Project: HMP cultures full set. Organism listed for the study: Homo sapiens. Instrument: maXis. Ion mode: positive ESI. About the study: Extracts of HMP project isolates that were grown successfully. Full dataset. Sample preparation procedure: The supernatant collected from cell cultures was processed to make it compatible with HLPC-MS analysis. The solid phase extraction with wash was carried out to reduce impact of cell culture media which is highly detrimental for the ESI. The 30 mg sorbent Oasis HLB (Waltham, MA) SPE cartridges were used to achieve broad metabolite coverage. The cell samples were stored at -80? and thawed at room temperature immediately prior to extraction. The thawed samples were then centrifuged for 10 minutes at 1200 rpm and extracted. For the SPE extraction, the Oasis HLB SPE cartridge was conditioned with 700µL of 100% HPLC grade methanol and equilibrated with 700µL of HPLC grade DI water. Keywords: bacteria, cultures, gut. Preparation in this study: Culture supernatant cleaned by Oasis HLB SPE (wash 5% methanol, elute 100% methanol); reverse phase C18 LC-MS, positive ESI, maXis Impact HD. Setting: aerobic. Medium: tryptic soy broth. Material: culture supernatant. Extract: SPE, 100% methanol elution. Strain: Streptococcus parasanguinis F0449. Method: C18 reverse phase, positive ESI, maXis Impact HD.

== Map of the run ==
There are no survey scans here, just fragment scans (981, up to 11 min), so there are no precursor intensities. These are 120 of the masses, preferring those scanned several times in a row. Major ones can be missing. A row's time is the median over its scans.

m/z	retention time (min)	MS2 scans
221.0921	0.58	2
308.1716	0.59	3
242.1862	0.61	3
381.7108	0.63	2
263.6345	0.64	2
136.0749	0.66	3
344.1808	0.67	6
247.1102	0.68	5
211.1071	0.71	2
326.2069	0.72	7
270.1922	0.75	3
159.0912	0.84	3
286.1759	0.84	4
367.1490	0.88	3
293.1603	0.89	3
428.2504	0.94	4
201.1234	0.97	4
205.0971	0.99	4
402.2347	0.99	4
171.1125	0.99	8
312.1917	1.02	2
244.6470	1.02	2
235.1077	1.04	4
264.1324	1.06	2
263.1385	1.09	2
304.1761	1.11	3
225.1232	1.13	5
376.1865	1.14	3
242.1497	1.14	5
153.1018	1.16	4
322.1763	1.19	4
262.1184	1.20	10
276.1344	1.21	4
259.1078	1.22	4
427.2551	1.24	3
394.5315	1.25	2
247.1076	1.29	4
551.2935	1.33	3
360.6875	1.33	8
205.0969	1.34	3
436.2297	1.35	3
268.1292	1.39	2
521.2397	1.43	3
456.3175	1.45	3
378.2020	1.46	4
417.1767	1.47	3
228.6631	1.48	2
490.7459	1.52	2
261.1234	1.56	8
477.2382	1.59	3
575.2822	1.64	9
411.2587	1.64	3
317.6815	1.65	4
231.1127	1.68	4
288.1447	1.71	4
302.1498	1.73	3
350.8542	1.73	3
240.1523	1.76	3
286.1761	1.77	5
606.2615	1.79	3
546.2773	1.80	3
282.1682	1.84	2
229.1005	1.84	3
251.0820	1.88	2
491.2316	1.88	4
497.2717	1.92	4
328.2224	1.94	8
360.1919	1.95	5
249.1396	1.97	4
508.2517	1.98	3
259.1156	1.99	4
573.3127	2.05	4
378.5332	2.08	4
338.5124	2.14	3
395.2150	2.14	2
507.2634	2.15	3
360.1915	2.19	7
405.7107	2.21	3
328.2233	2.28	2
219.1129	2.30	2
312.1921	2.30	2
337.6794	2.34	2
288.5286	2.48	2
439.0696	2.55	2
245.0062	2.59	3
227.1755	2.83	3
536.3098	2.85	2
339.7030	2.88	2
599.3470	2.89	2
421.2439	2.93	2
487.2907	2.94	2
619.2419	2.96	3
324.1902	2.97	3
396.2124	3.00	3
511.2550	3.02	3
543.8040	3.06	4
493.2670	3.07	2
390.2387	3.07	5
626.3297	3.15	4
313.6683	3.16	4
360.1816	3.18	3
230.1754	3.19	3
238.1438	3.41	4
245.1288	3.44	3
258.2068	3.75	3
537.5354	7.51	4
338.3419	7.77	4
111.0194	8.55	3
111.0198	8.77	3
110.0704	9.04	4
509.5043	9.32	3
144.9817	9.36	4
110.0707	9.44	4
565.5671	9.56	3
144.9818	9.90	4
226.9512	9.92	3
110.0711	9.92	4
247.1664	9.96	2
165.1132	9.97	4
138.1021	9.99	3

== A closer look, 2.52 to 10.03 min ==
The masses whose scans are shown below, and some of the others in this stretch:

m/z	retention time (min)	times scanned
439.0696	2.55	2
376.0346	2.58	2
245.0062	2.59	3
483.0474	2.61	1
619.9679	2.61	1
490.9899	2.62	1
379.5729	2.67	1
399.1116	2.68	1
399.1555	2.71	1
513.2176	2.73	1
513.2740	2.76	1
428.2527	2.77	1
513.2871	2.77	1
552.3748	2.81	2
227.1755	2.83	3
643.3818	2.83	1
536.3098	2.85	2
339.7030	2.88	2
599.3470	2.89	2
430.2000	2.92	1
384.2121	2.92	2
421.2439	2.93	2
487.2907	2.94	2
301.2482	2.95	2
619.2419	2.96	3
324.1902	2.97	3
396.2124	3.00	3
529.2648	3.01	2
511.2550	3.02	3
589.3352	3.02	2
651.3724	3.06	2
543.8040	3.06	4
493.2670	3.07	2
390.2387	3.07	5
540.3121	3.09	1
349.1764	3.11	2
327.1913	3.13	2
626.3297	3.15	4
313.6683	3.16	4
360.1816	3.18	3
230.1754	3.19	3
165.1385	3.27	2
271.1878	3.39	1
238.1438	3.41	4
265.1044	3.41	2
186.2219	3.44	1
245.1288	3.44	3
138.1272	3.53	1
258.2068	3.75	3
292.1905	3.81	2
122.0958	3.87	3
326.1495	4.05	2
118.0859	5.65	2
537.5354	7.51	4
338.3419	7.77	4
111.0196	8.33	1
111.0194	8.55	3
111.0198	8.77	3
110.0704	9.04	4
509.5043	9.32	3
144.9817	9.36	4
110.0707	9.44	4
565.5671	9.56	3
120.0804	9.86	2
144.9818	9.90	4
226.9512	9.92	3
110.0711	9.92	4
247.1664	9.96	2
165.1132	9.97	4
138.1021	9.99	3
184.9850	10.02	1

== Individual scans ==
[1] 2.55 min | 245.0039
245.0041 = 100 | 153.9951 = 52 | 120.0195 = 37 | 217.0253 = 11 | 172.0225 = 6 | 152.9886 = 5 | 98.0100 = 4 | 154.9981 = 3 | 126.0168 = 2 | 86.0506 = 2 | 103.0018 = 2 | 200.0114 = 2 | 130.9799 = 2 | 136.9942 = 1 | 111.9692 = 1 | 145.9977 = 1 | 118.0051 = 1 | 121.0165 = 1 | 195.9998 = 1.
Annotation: Candidate ion formulas, none certain: C8H9N2O3S2+ 0.12. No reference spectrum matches.

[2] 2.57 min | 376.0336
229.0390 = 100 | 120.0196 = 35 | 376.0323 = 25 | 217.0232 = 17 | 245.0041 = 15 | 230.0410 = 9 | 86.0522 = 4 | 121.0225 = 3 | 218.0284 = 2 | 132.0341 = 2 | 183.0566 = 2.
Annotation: No formula scored well. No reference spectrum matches.

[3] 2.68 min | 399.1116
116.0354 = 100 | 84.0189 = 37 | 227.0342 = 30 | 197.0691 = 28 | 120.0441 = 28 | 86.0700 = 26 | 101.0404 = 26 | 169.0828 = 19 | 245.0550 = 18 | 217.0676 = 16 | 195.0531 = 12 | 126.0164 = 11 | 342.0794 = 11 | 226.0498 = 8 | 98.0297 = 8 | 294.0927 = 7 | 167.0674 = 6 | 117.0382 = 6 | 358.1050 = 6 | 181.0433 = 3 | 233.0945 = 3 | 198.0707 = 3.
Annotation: Small ions: 86.0700 C3H8N3+. Candidate ion formulas, none certain: C19H19N4O4S+ 0.22. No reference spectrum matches.

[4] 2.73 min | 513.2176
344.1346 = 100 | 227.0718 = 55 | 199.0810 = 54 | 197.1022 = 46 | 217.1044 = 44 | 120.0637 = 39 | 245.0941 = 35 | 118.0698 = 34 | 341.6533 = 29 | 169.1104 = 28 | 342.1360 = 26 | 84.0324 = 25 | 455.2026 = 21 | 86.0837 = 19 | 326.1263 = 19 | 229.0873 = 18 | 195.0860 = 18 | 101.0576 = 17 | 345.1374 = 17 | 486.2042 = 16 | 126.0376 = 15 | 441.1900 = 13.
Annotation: Mass differences fit HCN to 486.2042. No formula scored well. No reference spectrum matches.

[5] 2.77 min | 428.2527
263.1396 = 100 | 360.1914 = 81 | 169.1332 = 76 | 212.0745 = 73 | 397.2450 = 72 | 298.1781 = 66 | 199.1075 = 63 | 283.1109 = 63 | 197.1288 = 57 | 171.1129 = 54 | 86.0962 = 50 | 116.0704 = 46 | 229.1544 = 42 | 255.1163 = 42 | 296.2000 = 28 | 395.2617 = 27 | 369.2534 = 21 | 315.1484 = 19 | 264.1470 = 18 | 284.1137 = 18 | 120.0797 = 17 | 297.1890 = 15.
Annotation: Small ions: 169.1332 C9H17N2O+, 120.0797 C8H10N+, 116.0704 C5H10NO2+, 86.0962 C5H12N+. No formula scored well. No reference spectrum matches.

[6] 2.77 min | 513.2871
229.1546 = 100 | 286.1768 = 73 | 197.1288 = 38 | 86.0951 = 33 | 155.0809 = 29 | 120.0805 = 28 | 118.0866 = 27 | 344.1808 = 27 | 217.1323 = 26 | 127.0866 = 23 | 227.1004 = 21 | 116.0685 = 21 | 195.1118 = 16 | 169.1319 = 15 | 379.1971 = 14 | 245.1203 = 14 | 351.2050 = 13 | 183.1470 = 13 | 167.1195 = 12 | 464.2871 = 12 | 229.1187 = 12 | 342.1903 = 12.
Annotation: Small ions: 127.0866 C6H11N2O+, 120.0805 C8H10N+, 118.0866 C5H12NO2+, 86.0951 C5H12N+. No formula scored well. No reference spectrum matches.

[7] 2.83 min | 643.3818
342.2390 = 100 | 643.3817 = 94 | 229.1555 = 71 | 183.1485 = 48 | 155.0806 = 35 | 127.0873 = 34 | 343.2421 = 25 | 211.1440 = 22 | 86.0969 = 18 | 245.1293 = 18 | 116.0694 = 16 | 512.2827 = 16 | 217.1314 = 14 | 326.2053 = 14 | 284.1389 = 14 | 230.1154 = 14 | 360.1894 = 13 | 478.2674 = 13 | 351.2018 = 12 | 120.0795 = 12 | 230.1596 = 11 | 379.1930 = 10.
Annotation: Tentatively CCC(C)C(NC(=O)C1CCCN1C(=O)C(Cc1ccccc1)NC(=O)C1CCCN1C(=O)CN)C(=O)NC(CC(C)C)C(=O)O or a related isomer (C33H50N6O7, [M+H]+). Class: Polypeptides.
Chance of each structure for C33H50N6O7 [M+H]+: CCC(C)C(NC(=O)C1CCCN1C(=O)C(Cc1ccccc1)NC(=O)C1CCCN1C(=O)CN)C(=O)NC(CC(C)C)C(=O)O: 0.19 | CCC(C)C(NC(=O)C(NC(=O)C1CCCN1C(=O)C(Cc1ccccc1)NC(=O)C1CCCN1C(=O)CN)C(C)CC)C(=O)O: 0.14 | other: 0.67
Peak assignments: 86.0969 = C5H12N+ | 116.0694 = C5H10NO2+ | 120.0795 = C8H10N+ | 155.0806 = C7H11N2O2+ | 183.1485 = C10H19N2O+ | 211.1440 = C11H19N2O2+ | 229.1555 = C14H19N3+• | 284.1389 = C16H18N3O2+ | 326.2053 = C16H28N3O4+ | 351.2018 = C17H27N4O4+ | 360.1894 = C19H26N3O4+ | 379.1930 = C13H27N6O7+ | 478.2674 = C28H36N3O4+ loss of C5H15N3O3 | 512.2827 = C27H38N5O5+ loss of C6H13NO2 | 643.3817 = C33H51N6O7+ (precursor)

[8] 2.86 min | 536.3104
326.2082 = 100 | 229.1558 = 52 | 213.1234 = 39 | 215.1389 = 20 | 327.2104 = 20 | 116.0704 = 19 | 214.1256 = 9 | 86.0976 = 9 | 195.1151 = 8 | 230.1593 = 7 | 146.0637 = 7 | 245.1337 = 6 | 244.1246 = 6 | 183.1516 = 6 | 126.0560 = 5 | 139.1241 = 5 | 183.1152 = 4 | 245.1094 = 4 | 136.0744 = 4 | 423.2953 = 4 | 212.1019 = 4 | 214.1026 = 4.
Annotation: Composition C26H42N5O7+; not identified further.
Peak assignments: 116.0704 = C5H10NO2+ | 136.0744 = C8H10NO+ | 183.1152 = C14H15+ | 195.1151 = C15H15+ | 212.1019 = C9H14N3O3+ | 213.1234 = C10H17N2O3+ | 215.1389 = C10H19N2O3+ | 229.1558 = C14H19N3+• | 244.1246 = C5H18N5O6+ | 245.1094 = C5H17N4O7+ | 423.2953 = C22H39N4O4+ loss of C4H3NO3

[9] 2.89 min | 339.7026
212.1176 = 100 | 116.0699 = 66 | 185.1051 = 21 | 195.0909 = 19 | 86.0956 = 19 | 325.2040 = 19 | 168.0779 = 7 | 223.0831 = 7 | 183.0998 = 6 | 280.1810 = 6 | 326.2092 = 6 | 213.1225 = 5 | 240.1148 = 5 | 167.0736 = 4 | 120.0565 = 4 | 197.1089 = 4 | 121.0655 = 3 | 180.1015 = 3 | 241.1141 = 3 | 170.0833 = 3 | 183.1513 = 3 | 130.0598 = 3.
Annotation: Small ions: 116.0699 C5H10NO2+, 86.0956 C5H12N+. No formula scored well. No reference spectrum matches.

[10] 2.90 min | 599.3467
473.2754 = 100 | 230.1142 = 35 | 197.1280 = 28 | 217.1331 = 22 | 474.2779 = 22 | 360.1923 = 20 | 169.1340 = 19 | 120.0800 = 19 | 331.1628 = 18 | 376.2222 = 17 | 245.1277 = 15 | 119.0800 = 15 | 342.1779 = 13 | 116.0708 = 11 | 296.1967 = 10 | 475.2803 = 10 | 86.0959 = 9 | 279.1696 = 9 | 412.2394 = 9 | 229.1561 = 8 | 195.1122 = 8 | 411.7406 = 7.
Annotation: Small ions: 120.0800 C8H10N+, 119.0800 C4H11N2O2+, 116.0708 C5H10NO2+, 86.0959 C5H12N+. No formula scored well. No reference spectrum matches.

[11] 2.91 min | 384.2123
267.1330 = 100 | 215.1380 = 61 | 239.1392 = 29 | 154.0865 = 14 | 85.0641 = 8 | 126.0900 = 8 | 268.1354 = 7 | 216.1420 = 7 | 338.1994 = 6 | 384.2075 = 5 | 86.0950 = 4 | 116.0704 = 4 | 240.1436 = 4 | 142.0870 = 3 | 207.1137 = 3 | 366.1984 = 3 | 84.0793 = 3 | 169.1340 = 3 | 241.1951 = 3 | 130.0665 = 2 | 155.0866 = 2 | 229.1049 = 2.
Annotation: Ion C18H30N3O6+, likely [M+H]+ of C18H29N3O6; structure open.
Peak assignments: 85.0641 = C5H9O+ | 116.0704 = C5H10NO2+ | 126.0900 = C7H12NO+ | 154.0865 = C8H12NO2+ | 215.1380 = C10H19N2O3+ loss of C8H11NO3 | 239.1392 = C12H19N2O3+ loss of C6H11NO3 | 267.1330 = C13H19N2O4+ loss of C5H11NO2 | 384.2075 = C18H30N3O6+ (precursor)

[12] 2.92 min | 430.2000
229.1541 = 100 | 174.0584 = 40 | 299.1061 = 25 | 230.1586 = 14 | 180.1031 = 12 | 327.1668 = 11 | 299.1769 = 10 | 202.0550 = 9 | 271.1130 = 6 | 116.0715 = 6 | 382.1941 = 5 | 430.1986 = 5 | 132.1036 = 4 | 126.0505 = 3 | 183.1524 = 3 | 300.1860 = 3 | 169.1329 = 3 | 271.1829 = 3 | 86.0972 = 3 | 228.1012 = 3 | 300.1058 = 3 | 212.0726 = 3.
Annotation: Ion C19H32N3O6S+, likely [M+H]+ of C19H31N3O6S; structure open. Class: Carboxylic acids and derivatives.
Peak assignments: 174.0584 = C7H12NO2S+ | 229.1541 = C11H21N2O3+ | 271.1130 = C17H19OS+ | 299.1061 = C13H19N2O4S+ loss of C6H13NO2 | 299.1769 = C15H27N2O2S+ loss of C4H5NO4 | 327.1668 = C16H25NO6+• | 382.1941 = C18H28N3O6+ loss of CH4S | 430.1986 = C19H32N3O6S+ (precursor)

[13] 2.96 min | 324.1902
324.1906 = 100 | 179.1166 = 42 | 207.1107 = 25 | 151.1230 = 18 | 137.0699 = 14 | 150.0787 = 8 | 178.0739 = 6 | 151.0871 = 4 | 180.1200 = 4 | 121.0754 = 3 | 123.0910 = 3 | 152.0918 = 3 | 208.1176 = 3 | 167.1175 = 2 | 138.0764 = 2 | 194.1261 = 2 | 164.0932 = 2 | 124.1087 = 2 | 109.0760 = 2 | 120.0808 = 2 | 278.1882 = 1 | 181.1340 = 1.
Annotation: Ion C16H26N3O4+, likely [M+H]+ of C16H25N3O4; structure open. Class: Carboxylic acids and derivatives.
Peak assignments: 109.0760 = C6H9N2+ | 121.0754 = C7H9N2+ | 123.0910 = C7H11N2+ | 137.0699 = C7H9N2O+ loss of C9H17NO3 | 138.0764 = C4H12NO4+ loss of C12H14N2 | 150.0787 = C8H10N2O+• | 151.1230 = C9H15N2+ loss of C7H11NO4 | 152.0918 = C5H14NO4+ loss of C11H12N2 | 167.1175 = C9H15N2O+ loss of C7H11NO3 | 178.0739 = C9H10N2O2+• | 179.1166 = C10H15N2O+ loss of C6H11NO3 | 207.1107 = C11H15N2O2+ loss of C5H11NO2 | 324.1906 = C16H26N3O4+ (precursor)

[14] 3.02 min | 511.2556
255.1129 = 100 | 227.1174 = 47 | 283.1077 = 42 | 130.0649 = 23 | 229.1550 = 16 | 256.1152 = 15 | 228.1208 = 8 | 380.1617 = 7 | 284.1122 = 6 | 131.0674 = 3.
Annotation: Ion C27H35N4O6+, likely [M+H]+ of C27H34N4O6; structure open.
Peak assignments: 130.0649 = C9H8N+ | 227.1174 = C14H15N2O+ | 229.1550 = C11H21N2O3+ | 255.1129 = C15H15N2O2+ | 283.1077 = C16H15N2O3+ | 380.1617 = C26H22NO2+

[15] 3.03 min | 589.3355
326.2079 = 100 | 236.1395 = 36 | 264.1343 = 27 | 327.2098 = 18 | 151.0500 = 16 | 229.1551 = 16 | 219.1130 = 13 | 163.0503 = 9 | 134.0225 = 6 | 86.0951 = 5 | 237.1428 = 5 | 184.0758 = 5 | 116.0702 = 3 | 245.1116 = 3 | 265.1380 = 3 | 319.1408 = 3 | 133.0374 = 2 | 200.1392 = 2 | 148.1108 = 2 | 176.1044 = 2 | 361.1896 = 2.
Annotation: Ion C29H45N6O7+, likely [M+H]+ of C29H44N6O7; structure open.
Peak assignments: 86.0951 = C5H12N+ | 134.0225 = C7H4NO2+ | 151.0500 = C7H7N2O2+ | 163.0503 = C8H7N2O2+ | 184.0758 = C12H10NO+ | 219.1130 = C12H15N2O2+ | 229.1551 = C11H21N2O3+

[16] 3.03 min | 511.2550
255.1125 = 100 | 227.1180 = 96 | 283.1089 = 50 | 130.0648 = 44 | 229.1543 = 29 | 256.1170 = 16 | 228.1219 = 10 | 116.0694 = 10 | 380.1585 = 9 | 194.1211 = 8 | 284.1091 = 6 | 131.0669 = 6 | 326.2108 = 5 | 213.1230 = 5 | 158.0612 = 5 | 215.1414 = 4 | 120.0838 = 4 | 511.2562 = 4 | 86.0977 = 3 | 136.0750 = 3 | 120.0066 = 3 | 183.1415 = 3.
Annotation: Ion C27H35N4O6+, likely [M+H]+ of C27H34N4O6; structure open.
Peak assignments: 116.0694 = C5H10NO2+ | 130.0648 = C9H8N+ | 213.1230 = C10H17N2O3+ | 227.1180 = C14H15N2O+ | 229.1543 = C11H21N2O3+ | 255.1125 = C15H15N2O2+ | 326.2108 = C21H28NO2+ loss of C6H7N3O4 | 380.1585 = C21H22N3O4+ loss of C6H13NO2 | 511.2562 = C27H35N4O6+ (precursor)

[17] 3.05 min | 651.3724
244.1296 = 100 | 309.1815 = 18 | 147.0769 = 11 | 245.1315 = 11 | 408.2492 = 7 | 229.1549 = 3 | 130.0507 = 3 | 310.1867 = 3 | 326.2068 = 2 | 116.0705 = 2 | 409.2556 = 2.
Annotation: Ion C31H51N6O9+, likely [M+H]+ of C31H50N6O9; structure open.

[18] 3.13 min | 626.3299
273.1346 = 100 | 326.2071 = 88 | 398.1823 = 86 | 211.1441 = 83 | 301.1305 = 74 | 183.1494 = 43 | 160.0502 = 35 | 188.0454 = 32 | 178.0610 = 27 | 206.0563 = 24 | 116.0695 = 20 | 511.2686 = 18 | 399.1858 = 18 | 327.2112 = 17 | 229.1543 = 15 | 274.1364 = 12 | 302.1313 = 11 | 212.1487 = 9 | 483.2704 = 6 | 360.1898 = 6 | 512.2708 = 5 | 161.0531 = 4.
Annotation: Ion C31H44N7O7+, likely [M+H]+ of C31H43N7O7; structure open. Class: Carboxylic acids and derivatives.
Peak assignments: 116.0695 = C5H10NO2+ | 160.0502 = C8H6N3O+ | 178.0610 = C8H8N3O2+ | 183.1494 = C10H19N2O+ | 188.0454 = C9H6N3O2+ | 211.1441 = C11H19N2O2+ | 229.1543 = C11H21N2O3+

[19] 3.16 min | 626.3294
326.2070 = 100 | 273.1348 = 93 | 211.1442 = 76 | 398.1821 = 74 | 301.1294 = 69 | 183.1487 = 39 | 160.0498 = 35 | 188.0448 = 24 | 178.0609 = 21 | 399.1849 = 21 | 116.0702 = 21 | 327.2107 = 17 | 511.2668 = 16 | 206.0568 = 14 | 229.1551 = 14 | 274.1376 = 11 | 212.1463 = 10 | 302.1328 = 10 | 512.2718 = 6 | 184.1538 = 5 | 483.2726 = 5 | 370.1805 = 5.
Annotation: Ion C31H44N7O7+, likely [M+H]+ of C31H43N7O7; structure open. Class: Carboxylic acids and derivatives.
Peak assignments: 116.0702 = C5H10NO2+ | 160.0498 = C8H6N3O+ | 178.0609 = C8H8N3O2+ | 183.1487 = C10H19N2O+ | 188.0448 = C9H6N3O2+ | 211.1442 = C11H19N2O2+ | 229.1551 = C11H21N2O3+

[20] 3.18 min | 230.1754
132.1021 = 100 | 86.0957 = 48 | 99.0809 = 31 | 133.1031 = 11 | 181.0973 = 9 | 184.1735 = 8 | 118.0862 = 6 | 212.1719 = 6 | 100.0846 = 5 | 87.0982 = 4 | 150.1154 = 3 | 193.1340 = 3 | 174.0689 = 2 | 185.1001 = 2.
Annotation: Ion C12H24NO3+, likely [M+H]+ of C12H23NO3; structure open. Class: Carboxylic acids and derivatives.
Peak assignments: 86.0957 = C5H12N+ loss of C7H12O3 | 99.0809 = C6H11O+ loss of C6H13NO2 | 118.0862 = C5H12NO2+ loss of C7H12O | 132.1021 = C6H14NO2+ loss of C6H10O

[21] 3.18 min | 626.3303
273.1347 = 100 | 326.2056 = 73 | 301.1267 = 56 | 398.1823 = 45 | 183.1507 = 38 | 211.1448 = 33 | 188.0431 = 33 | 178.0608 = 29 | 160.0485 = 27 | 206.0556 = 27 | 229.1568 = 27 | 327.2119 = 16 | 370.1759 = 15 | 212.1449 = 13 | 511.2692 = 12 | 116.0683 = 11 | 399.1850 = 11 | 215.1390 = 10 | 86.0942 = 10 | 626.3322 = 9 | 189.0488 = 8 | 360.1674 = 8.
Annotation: Ion C31H44N7O7+, likely [M+H]+ of C31H43N7O7; structure open. Class: Carboxylic acids and derivatives.
Peak assignments: 160.0485 = C6H4N6+• | 178.0608 = C8H8N3O2+ | 206.0556 = C9H8N3O3+ | 215.1390 = C10H19N2O3+ | 229.1568 = C16H21O+ | 626.3322 = C31H44N7O7+ (precursor)

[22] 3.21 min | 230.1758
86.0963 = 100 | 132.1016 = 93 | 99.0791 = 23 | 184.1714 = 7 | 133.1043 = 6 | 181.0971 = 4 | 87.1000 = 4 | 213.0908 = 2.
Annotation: Ion C12H24NO3+, likely [M+H]+ of C12H23NO3; structure open. Class: Carboxylic acids and derivatives.
Peak assignments: 86.0963 = C5H12N+ loss of C7H12O3 | 99.0791 = C6H11O+ loss of C6H13NO2 | 132.1016 = C6H14NO2+ loss of C6H10O

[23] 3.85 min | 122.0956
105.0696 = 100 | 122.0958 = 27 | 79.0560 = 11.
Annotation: Composition C8H12N+; not identified further. Class: Benzene and substituted derivatives.
Peak assignments: 105.0696 = C8H9+ loss of NH3 | 122.0958 = C8H12N+ (precursor)

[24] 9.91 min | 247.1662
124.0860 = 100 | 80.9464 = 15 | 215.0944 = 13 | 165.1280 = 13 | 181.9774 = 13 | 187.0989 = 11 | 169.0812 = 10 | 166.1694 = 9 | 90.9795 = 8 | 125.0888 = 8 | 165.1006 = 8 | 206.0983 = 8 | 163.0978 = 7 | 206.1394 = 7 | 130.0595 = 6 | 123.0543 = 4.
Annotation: Best ion formula, uncertain: C12H19N6+. A better scan would help confirm this.
Peak assignments: 124.0860 = C6H10N3+ loss of C6H9N3 | 163.0978 = C8H11N4+ loss of C4H8N2 | 206.1394 = C10H16N5+ loss of C2H3N

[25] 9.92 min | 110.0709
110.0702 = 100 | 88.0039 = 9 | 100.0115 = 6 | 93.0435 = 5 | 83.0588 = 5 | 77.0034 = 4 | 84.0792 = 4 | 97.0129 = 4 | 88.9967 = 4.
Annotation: Composition C5H8N3+; not identified further. A better scan would help confirm this.

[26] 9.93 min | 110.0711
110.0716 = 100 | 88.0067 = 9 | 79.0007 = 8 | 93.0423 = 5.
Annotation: Composition C5H8N3+; not identified further. A better scan would help confirm this.

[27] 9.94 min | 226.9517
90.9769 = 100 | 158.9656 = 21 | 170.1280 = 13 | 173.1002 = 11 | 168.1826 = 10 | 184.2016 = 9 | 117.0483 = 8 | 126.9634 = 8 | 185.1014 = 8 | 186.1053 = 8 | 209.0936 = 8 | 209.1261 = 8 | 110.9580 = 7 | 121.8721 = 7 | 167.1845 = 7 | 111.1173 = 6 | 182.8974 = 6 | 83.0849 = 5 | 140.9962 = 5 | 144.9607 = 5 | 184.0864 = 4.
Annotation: Likely salt cluster ion. A better scan would help confirm this.

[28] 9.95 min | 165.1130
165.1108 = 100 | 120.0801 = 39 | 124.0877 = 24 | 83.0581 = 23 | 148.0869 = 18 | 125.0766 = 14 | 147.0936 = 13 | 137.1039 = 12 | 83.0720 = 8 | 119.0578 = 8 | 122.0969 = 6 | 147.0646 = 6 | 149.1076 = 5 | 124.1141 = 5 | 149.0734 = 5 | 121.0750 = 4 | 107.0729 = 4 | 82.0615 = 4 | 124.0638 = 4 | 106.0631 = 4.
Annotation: Possibly a dimer of the ion at 83.0581. Mass differences fit NH3 to 148.0869. Small ions: 121.0750 C7H9N2+, 120.0801 C8H10N+. No formula scored well. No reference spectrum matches.

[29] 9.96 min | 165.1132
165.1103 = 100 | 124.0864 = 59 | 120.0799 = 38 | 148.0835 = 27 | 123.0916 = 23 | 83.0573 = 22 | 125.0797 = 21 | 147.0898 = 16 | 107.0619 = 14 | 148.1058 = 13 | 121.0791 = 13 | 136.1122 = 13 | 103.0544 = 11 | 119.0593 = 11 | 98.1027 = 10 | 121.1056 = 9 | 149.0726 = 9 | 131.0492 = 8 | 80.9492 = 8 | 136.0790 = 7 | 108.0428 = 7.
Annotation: Small ions: 136.1122 C9H14N+, 123.0916 C7H11N2+, 120.0799 C8H10N+, 119.0593 C7H7N2+. No formula scored well. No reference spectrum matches.

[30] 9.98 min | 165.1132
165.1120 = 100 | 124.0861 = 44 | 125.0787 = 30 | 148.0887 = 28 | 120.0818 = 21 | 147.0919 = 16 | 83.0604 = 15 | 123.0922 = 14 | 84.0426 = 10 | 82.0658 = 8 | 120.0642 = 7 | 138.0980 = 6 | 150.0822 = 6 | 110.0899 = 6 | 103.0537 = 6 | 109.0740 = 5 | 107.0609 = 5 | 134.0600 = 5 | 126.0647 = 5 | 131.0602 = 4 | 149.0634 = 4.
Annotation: Composition C8H13N4+; not identified further. A better scan would help confirm this.

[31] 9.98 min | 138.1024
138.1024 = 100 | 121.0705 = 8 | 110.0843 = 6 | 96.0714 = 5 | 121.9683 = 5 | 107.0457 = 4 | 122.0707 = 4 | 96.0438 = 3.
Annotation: Ion C7H12N3+, likely [M+H]+ of C7H11N3; structure open.

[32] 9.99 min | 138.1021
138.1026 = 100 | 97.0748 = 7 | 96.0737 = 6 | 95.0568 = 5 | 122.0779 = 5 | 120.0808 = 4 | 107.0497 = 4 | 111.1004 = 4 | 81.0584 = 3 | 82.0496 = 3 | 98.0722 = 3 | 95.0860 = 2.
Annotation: Best ion formula, uncertain: C7H12N3+.

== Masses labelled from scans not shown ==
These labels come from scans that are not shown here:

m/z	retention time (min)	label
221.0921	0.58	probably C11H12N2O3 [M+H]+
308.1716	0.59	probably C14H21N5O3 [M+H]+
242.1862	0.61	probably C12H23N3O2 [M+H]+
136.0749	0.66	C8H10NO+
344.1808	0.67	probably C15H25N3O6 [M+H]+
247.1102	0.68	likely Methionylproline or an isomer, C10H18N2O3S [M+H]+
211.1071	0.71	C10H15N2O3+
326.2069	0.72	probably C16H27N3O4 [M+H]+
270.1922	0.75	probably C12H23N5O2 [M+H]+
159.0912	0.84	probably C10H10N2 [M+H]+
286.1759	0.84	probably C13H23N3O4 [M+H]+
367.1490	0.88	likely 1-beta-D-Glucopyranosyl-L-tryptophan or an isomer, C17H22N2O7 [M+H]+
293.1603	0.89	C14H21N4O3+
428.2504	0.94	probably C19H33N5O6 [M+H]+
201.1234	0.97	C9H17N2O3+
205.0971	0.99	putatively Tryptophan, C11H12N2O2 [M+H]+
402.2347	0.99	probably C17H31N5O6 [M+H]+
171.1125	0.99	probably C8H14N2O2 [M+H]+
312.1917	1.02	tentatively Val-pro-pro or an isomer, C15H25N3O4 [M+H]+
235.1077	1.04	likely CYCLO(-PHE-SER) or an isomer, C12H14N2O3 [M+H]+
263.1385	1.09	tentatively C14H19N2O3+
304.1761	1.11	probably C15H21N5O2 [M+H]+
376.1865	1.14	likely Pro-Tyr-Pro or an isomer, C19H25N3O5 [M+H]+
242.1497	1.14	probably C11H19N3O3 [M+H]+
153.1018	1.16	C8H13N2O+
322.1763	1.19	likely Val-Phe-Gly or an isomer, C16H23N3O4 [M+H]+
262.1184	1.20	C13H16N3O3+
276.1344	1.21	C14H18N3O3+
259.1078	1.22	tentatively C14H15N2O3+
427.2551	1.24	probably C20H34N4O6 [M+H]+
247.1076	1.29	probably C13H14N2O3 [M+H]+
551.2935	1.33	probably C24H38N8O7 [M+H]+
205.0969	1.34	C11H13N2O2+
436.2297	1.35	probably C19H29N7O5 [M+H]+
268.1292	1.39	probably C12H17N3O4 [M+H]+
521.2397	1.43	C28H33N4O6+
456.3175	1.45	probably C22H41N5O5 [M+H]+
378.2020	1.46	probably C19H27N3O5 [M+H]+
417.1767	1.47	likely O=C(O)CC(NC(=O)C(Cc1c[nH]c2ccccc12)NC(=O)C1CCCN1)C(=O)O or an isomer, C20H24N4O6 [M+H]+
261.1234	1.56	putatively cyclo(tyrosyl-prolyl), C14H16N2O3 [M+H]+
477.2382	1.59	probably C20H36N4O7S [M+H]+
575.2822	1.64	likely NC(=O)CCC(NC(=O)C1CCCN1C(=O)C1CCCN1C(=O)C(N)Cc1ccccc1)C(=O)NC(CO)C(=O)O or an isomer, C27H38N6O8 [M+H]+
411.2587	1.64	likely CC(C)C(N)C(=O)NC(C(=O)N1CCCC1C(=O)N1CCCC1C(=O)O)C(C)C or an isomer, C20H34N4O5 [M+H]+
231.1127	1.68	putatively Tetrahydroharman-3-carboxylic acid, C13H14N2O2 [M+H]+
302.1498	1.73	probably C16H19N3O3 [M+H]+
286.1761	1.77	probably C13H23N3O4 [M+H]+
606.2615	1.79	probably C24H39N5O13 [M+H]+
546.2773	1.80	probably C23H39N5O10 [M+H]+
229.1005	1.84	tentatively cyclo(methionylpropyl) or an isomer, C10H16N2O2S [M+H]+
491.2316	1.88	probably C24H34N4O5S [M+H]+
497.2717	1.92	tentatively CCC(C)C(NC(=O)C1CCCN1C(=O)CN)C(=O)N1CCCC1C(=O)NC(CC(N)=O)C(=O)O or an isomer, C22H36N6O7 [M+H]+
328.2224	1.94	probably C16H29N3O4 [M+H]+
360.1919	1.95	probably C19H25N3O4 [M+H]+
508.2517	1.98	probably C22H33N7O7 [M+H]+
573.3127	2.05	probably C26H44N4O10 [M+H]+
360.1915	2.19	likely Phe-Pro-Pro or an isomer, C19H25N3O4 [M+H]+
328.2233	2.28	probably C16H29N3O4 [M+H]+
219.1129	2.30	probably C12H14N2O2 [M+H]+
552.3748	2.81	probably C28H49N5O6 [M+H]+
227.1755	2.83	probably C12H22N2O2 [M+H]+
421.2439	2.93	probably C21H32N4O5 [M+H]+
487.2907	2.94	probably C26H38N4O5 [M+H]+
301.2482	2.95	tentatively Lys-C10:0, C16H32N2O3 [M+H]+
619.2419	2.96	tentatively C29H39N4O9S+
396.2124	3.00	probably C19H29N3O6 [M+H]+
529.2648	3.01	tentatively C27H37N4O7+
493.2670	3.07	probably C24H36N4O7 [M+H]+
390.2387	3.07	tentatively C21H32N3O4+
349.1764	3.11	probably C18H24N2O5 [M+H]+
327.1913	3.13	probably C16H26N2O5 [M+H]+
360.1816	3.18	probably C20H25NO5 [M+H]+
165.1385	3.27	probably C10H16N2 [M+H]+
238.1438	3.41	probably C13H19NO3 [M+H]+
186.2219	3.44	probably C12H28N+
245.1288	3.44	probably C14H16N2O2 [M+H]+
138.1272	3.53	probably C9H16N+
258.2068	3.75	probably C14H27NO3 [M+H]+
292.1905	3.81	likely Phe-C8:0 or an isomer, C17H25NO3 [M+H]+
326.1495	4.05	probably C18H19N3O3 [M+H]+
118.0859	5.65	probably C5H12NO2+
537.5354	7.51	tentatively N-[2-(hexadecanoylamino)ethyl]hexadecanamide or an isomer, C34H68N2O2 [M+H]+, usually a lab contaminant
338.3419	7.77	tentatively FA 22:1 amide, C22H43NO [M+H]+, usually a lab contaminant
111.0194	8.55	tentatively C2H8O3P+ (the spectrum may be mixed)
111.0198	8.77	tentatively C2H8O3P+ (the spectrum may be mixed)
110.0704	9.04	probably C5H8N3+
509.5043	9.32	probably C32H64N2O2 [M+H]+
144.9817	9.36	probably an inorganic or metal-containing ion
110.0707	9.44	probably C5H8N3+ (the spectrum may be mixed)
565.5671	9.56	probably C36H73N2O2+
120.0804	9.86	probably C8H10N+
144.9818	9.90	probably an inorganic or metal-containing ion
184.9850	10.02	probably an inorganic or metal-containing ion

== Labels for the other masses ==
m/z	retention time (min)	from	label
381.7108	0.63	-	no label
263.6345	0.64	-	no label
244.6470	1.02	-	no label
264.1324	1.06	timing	probably [M+Na]+ of the molecule that gives 242.1497 (C11H19N3O3)
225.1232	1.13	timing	probably [M+H-NH3]+ of the molecule that gives 242.1497 (C11H19N3O3)
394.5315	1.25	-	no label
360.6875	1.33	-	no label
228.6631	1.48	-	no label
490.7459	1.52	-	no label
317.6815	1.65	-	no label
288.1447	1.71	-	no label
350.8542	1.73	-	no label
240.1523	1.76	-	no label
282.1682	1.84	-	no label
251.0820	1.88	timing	probably [M+Na]+ of the molecule that gives 229.1005 (tentatively cyclo(methionylpropyl) or an isomer)
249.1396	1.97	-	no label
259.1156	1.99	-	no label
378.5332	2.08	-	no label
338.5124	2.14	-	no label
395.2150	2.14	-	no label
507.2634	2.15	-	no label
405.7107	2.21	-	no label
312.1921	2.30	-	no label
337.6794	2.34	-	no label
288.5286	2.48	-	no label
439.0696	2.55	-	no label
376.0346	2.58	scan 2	no label
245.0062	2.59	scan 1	no label
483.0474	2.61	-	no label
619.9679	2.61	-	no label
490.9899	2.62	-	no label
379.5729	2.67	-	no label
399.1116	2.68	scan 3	no label
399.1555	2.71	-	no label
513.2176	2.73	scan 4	no label
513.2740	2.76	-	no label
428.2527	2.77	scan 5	no label
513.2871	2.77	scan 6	no label
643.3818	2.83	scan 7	tentatively CCC(C)C(NC(=O)C1CCCN1C(=O)C(Cc1ccccc1)NC(=O)C1CCCN1C(=O)CN)C(=O)NC(CC(C)C)C(=O)O or an isomer, C33H50N6O7 [M+H]+
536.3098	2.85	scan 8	C26H42N5O7+
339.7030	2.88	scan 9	no label
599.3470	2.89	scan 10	no label
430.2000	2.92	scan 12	probably C19H31N3O6S [M+H]+
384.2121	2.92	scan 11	probably C18H29N3O6 [M+H]+
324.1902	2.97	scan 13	probably C16H25N3O4 [M+H]+
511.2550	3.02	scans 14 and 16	probably C27H34N4O6 [M+H]+
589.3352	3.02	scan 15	probably C29H44N6O7 [M+H]+
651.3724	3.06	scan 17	probably C31H50N6O9 [M+H]+
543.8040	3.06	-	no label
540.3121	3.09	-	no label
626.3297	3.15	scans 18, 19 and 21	probably C31H43N7O7 [M+H]+
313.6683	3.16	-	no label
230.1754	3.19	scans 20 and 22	probably C12H23NO3 [M+H]+
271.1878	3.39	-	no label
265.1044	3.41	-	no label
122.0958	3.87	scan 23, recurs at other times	C8H12N+ (perhaps background, or a peak's tail)
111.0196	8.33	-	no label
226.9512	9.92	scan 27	probably a salt cluster ion
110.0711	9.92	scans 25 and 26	probably C5H8N3+
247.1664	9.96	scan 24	tentatively C12H19N6+
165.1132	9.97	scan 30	probably C8H13N4+
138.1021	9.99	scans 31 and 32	probably C7H11N3 [M+H]+

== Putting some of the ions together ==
- At 1.14 min, 3 masses probably come from one molecule, C11H19N3O3: 242.1497 [M+H]+, 264.1324 [M+Na]+ and 225.1232 [M+H-NH3]+.
- At 1.84 min, 2 masses probably come from one molecule, tentatively cyclo(methionylpropyl) or an isomer (C10H16N2O2S): 229.1005 [M+H]+ and 251.0820 [M+Na]+.